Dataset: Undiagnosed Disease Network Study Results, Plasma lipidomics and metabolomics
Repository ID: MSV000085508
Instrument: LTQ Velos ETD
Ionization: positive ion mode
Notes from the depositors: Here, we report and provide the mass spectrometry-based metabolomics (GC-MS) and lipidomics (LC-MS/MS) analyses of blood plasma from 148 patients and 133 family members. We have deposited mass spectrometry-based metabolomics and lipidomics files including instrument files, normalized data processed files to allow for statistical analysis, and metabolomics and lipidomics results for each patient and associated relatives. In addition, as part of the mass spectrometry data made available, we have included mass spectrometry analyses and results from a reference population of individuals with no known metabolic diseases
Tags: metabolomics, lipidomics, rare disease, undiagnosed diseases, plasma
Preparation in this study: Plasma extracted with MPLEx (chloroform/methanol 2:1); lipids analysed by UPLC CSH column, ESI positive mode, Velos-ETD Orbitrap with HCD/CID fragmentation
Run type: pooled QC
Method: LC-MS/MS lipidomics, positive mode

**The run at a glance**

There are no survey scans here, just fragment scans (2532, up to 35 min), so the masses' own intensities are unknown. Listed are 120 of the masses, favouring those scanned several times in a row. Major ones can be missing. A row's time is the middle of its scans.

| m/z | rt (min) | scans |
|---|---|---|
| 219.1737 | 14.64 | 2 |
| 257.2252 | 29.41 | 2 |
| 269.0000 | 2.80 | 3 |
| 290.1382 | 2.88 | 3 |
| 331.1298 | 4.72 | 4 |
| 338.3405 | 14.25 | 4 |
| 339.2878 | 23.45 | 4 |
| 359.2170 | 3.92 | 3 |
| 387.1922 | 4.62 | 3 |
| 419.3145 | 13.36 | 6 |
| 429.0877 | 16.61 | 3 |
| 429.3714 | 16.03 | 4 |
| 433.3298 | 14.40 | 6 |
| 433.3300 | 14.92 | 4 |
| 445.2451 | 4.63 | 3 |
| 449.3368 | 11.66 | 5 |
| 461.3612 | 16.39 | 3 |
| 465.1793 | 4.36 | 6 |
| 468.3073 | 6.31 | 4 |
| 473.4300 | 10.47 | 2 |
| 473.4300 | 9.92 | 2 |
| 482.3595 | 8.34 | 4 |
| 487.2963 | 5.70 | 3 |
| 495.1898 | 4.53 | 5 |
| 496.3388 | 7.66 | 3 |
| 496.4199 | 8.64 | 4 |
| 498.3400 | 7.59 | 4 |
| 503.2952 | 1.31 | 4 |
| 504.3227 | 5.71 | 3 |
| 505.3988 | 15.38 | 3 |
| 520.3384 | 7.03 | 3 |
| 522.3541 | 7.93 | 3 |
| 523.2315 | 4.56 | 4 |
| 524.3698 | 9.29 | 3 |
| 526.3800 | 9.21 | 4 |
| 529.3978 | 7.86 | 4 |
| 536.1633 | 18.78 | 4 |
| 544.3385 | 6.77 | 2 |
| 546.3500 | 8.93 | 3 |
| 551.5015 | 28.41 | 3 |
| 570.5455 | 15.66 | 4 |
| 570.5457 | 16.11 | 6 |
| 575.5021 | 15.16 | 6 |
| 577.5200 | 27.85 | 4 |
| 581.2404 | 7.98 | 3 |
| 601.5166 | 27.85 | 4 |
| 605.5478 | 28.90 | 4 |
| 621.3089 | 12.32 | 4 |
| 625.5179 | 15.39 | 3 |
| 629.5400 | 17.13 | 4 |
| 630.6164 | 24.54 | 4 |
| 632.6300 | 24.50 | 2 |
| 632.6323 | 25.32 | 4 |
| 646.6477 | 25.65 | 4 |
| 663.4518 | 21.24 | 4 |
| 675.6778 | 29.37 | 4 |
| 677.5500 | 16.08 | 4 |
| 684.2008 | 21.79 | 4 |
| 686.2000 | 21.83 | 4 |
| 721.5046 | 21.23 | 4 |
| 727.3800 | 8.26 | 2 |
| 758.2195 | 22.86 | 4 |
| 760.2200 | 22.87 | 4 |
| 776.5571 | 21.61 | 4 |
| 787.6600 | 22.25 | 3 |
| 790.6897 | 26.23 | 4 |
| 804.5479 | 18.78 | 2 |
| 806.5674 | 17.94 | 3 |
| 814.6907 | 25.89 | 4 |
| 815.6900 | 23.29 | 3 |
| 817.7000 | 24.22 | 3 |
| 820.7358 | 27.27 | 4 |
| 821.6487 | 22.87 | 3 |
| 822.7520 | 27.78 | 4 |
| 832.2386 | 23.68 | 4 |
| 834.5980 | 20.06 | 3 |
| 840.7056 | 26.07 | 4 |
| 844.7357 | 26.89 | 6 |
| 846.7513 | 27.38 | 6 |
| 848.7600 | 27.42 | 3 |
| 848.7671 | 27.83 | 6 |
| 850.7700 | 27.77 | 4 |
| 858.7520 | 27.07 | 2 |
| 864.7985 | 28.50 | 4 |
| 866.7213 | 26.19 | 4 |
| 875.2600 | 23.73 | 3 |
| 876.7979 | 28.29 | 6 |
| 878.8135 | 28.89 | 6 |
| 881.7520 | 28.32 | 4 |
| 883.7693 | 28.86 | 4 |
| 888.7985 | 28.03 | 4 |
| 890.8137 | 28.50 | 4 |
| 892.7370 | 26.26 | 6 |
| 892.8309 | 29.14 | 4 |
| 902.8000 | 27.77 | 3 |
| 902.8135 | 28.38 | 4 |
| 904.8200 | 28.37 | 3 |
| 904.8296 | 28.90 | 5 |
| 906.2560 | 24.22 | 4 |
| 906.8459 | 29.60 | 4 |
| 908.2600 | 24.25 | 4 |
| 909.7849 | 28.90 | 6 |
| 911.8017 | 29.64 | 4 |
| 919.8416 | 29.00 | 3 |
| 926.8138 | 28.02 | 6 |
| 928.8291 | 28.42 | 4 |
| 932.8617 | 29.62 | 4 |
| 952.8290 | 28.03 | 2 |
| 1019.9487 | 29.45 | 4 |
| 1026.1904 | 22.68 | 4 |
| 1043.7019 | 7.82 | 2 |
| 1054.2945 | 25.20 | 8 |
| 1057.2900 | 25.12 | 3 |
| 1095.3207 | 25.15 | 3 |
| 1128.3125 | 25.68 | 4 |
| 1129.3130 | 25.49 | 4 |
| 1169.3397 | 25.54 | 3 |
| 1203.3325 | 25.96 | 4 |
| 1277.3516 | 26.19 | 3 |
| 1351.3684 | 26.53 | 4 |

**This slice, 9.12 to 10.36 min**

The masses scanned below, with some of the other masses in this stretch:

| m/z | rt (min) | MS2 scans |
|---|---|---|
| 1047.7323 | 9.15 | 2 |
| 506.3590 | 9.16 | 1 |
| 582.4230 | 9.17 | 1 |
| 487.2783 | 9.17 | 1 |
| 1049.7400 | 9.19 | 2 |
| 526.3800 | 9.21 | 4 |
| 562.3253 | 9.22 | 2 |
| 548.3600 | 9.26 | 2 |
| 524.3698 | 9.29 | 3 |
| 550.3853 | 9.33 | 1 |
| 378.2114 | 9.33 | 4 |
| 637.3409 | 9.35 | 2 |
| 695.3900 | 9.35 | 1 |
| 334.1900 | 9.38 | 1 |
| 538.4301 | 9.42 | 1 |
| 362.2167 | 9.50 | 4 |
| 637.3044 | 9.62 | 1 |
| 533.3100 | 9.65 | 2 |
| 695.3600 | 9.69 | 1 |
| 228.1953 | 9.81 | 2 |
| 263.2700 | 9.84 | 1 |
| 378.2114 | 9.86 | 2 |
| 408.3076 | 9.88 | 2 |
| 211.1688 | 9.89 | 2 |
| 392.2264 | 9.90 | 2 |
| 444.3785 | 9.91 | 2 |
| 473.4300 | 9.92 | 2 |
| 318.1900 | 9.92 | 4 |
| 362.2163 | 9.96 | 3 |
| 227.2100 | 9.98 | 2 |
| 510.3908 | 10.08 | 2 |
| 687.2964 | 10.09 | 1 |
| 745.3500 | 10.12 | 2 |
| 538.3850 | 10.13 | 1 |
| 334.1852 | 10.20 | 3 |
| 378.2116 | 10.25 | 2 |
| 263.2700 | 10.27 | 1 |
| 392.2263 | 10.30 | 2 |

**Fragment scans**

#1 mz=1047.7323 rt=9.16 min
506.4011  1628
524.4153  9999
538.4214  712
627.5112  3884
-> The ion is C52H109N2O14P2+. A better scan would help confirm this. Some main peaks are unassigned, so the spectrum may be mixed.

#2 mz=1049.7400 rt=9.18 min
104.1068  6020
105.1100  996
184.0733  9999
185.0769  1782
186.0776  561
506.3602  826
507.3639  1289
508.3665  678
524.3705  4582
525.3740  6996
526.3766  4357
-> The ion is C52H109N2O14P2+. The selected precursor is its M+2 isotope peak.

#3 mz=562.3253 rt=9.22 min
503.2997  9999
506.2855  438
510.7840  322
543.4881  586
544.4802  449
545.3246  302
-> The ion is C26H54KNO7P+. A better scan would help confirm this. Some main peaks are unassigned, so the spectrum may be mixed.

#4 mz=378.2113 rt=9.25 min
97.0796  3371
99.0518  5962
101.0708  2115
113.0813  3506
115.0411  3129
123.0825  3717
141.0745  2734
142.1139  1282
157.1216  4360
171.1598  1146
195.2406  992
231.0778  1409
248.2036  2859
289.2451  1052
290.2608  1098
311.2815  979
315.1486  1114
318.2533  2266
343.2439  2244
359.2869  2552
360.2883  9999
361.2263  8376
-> By mass alone: 171.1598 C8H19N4+, 113.0813 C4H9N4+, 101.0708 C4H9N2O+.

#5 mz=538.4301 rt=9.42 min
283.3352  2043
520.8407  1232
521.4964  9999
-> The ion is C28H60NO8+. A better scan would help confirm this. Some main peaks are unassigned, so the spectrum may be mixed.

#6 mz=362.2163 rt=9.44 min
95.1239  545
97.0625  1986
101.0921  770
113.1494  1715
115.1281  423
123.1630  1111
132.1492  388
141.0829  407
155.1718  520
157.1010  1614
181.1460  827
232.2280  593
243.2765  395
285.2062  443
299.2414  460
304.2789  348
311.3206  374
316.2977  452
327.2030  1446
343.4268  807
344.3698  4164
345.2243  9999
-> The ion is C17H32NO7+. A better scan would help confirm this.

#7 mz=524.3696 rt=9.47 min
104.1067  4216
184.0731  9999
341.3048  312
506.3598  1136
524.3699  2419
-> [M+H]+ of LPC 18:0, C26H54NO7P (rule-based lipid annotation).
Peaks: 104.1067: C5H14NO+; 184.0731: C5H15NO4P+; 506.3598: C26H53NO6P+ (loss of H2O); 524.3699: C26H55NO7P+ precursor

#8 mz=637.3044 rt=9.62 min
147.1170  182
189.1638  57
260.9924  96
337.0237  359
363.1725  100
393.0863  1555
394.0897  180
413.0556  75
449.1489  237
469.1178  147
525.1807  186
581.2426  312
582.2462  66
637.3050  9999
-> Losses from the precursor: C4H8 to 581.2426. By mass alone: 147.1170 C11H15+.

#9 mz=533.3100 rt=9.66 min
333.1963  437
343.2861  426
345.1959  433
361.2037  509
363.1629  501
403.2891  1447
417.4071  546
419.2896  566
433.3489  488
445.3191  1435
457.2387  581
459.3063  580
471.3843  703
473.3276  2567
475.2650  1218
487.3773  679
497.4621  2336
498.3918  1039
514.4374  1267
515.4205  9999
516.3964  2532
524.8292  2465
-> Ion formula probably C30H45O8+. A better scan would help confirm this.

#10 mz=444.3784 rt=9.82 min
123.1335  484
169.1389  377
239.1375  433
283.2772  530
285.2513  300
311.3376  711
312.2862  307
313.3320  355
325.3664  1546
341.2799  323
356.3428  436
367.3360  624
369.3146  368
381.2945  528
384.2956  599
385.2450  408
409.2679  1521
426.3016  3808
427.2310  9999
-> Ion formula probably C24H50N3O4+. A better scan would help confirm this. Some main peaks are unassigned, so the spectrum may be mixed.

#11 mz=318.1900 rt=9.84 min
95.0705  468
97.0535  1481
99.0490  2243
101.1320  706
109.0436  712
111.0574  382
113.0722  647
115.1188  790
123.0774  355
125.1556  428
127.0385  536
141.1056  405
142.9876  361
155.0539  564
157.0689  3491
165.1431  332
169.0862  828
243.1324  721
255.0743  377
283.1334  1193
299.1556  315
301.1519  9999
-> The ion is C15H28NO6+. A better scan would help confirm this.

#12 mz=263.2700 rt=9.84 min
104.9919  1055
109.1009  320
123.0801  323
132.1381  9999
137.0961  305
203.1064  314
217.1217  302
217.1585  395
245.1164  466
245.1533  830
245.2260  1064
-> Ion formula probably C14H35N2O2+. (p = 0.74).
Peaks: 132.1381: C7H18NO+ (loss of C7H17NO)

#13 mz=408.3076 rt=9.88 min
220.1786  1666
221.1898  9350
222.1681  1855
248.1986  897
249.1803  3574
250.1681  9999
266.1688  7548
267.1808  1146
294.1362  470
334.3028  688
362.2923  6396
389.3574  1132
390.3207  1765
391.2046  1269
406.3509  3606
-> Ion formula probably C22H43NNaO4+. This ion alone may not settle the call. Some main peaks are unassigned, so the spectrum may be mixed.

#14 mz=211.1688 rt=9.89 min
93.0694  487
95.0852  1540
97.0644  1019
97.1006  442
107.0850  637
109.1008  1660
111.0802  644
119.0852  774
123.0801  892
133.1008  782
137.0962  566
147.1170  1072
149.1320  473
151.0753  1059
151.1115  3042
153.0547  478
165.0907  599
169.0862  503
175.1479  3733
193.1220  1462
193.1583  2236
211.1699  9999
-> Likely formula C13H22O2 ([M+H]+, ion C13H23O2+). (p = 0.89).
Peaks: 93.0694: C7H9+ (loss of C6H14O2); 95.0852: C7H11+ (loss of C6H12O2); 97.0644: C6H9O+ (loss of C7H14O); 97.1006: C7H13+ (loss of C6H10O2); 107.0850: C8H11+ (loss of C5H12O2); 109.1008: C8H13+ (loss of C5H10O2); 111.0802: C7H11O+ (loss of C6H12O); 123.0801: C8H11O+ (loss of C5H12O); 133.1008: C10H13+; 137.0962: C9H13O+ (loss of C4H10O); 147.1170: C11H15+; 149.1320: C11H17+ (loss of C2H6O2); 151.1115: C10H15O+ (loss of C3H8O); 175.1479: C13H19+ (loss of 2 H2O); 193.1583: C13H21O+ (loss of H2O); 211.1699: C13H23O2+ precursor

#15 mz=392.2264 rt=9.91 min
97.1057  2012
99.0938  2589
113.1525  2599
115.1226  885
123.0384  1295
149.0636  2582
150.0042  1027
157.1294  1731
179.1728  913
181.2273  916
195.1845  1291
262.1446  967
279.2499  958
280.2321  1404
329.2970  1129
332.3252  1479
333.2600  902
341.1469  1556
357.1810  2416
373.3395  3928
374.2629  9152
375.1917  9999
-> By mass alone: 115.1226 C6H15N2+.

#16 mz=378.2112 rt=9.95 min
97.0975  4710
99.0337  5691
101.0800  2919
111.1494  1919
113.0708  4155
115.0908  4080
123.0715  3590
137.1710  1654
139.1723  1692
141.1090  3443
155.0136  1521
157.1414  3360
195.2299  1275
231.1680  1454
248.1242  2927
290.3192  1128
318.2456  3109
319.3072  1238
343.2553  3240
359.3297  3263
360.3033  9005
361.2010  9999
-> Ion formula probably C17H32NO8+. A better scan would help confirm this. Some main peaks are unassigned, so the spectrum may be mixed.

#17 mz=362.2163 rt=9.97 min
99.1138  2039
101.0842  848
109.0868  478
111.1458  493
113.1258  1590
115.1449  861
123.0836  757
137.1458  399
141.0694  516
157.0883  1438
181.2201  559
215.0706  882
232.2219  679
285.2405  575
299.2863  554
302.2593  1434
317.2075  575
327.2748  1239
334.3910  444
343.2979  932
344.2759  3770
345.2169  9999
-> The ion is C17H32NO7+. A better scan would help confirm this.

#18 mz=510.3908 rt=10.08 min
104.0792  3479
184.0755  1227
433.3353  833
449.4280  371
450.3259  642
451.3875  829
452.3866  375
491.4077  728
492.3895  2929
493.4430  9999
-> Ion formula probably C26H57NO6P+. Some main peaks are unassigned, so the spectrum may be mixed.

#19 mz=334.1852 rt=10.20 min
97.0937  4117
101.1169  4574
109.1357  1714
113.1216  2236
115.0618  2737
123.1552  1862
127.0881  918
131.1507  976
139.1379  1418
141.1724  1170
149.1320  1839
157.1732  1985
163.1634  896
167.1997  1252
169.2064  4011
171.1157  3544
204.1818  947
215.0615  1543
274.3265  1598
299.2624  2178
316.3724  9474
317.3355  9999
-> Unassigned.

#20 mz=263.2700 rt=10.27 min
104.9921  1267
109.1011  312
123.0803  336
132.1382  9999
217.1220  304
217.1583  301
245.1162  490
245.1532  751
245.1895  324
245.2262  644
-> Ion formula probably C14H35N2O2+. (p = 0.74).
Peaks: 132.1382: C7H18NO+ (loss of C7H17NO)

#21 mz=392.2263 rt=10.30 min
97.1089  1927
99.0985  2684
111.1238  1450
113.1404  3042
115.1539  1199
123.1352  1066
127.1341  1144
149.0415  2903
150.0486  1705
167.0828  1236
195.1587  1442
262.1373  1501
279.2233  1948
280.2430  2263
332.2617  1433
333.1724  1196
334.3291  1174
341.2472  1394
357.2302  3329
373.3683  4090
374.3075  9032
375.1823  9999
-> Ion formula probably C18H34NO8+. A better scan would help confirm this.

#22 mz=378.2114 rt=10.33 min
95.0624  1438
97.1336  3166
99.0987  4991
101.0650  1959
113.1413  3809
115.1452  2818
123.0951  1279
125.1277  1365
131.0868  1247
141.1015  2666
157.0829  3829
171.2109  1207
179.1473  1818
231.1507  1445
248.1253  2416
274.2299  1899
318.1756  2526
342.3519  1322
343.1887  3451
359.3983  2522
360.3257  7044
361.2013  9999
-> By mass alone: 171.2109 C12H27+.

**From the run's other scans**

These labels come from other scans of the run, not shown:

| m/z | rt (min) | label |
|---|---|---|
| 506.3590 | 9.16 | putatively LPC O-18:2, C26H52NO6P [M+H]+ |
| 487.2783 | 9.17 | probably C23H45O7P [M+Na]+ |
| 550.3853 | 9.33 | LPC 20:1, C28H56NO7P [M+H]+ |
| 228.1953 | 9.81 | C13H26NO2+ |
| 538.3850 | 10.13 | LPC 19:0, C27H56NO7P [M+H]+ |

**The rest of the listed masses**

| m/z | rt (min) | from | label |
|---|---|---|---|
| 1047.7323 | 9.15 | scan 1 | probably C52H109N2O14P2+ (the spectrum may be mixed) |
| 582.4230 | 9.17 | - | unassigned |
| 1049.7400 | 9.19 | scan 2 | perhaps an isotope peak of C52H109N2O14P2+ |
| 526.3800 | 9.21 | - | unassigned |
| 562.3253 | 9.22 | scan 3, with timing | probably [M+K]+ of the molecule that gives 524.3698 (LPC 18:0) |
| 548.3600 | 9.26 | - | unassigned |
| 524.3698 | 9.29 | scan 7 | LPC 18:0, C26H54NO7P [M+H]+ |
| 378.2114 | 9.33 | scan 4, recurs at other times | unassigned (perhaps background, or a peak's tail) |
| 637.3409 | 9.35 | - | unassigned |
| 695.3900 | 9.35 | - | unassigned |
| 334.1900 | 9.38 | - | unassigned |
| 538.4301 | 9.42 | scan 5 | probably C28H60NO8+ (the spectrum may be mixed) |
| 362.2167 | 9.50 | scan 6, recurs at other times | probably C17H32NO7+ (perhaps background, or a peak's tail) |
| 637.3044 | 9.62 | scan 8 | unassigned |
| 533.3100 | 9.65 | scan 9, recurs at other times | tentatively C30H45O8+ (perhaps background, or a peak's tail) |
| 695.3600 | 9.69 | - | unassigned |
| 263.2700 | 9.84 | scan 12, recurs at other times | tentatively C14H35N2O2+ (perhaps background, or a peak's tail) |
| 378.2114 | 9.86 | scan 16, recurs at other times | tentatively C17H32NO8+ (the spectrum may be mixed) (perhaps background, or a peak's tail) |
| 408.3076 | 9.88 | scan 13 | tentatively C22H43NNaO4+ (the spectrum may be mixed) |
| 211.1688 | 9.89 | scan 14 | probably C13H22O2 [M+H]+ |
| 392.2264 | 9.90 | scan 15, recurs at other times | unassigned (perhaps background, or a peak's tail) |
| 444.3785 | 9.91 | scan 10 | tentatively C24H50N3O4+ (the spectrum may be mixed) |
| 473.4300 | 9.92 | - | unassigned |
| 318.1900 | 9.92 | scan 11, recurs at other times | probably C15H28NO6+ (perhaps background, or a peak's tail) |
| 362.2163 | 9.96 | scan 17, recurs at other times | probably C17H32NO7+ (perhaps background, or a peak's tail) |
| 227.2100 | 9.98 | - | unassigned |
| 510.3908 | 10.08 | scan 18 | tentatively C26H57NO6P+ (the spectrum may be mixed) |
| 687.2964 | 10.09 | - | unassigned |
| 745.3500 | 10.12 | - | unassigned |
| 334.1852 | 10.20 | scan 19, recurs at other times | unassigned (perhaps background, or a peak's tail) |
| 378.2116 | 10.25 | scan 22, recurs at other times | unassigned (perhaps background, or a peak's tail) |
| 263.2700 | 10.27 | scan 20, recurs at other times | tentatively C14H35N2O2+ (perhaps background, or a peak's tail) |
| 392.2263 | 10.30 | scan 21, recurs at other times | tentatively C18H34NO8+ (perhaps background, or a peak's tail) |

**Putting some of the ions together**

- At 9.29 min, 2 masses probably come from one molecule, LPC 18:0 (C26H54NO7P): 524.3698 [M+H]+ and 562.3253 [M+K]+.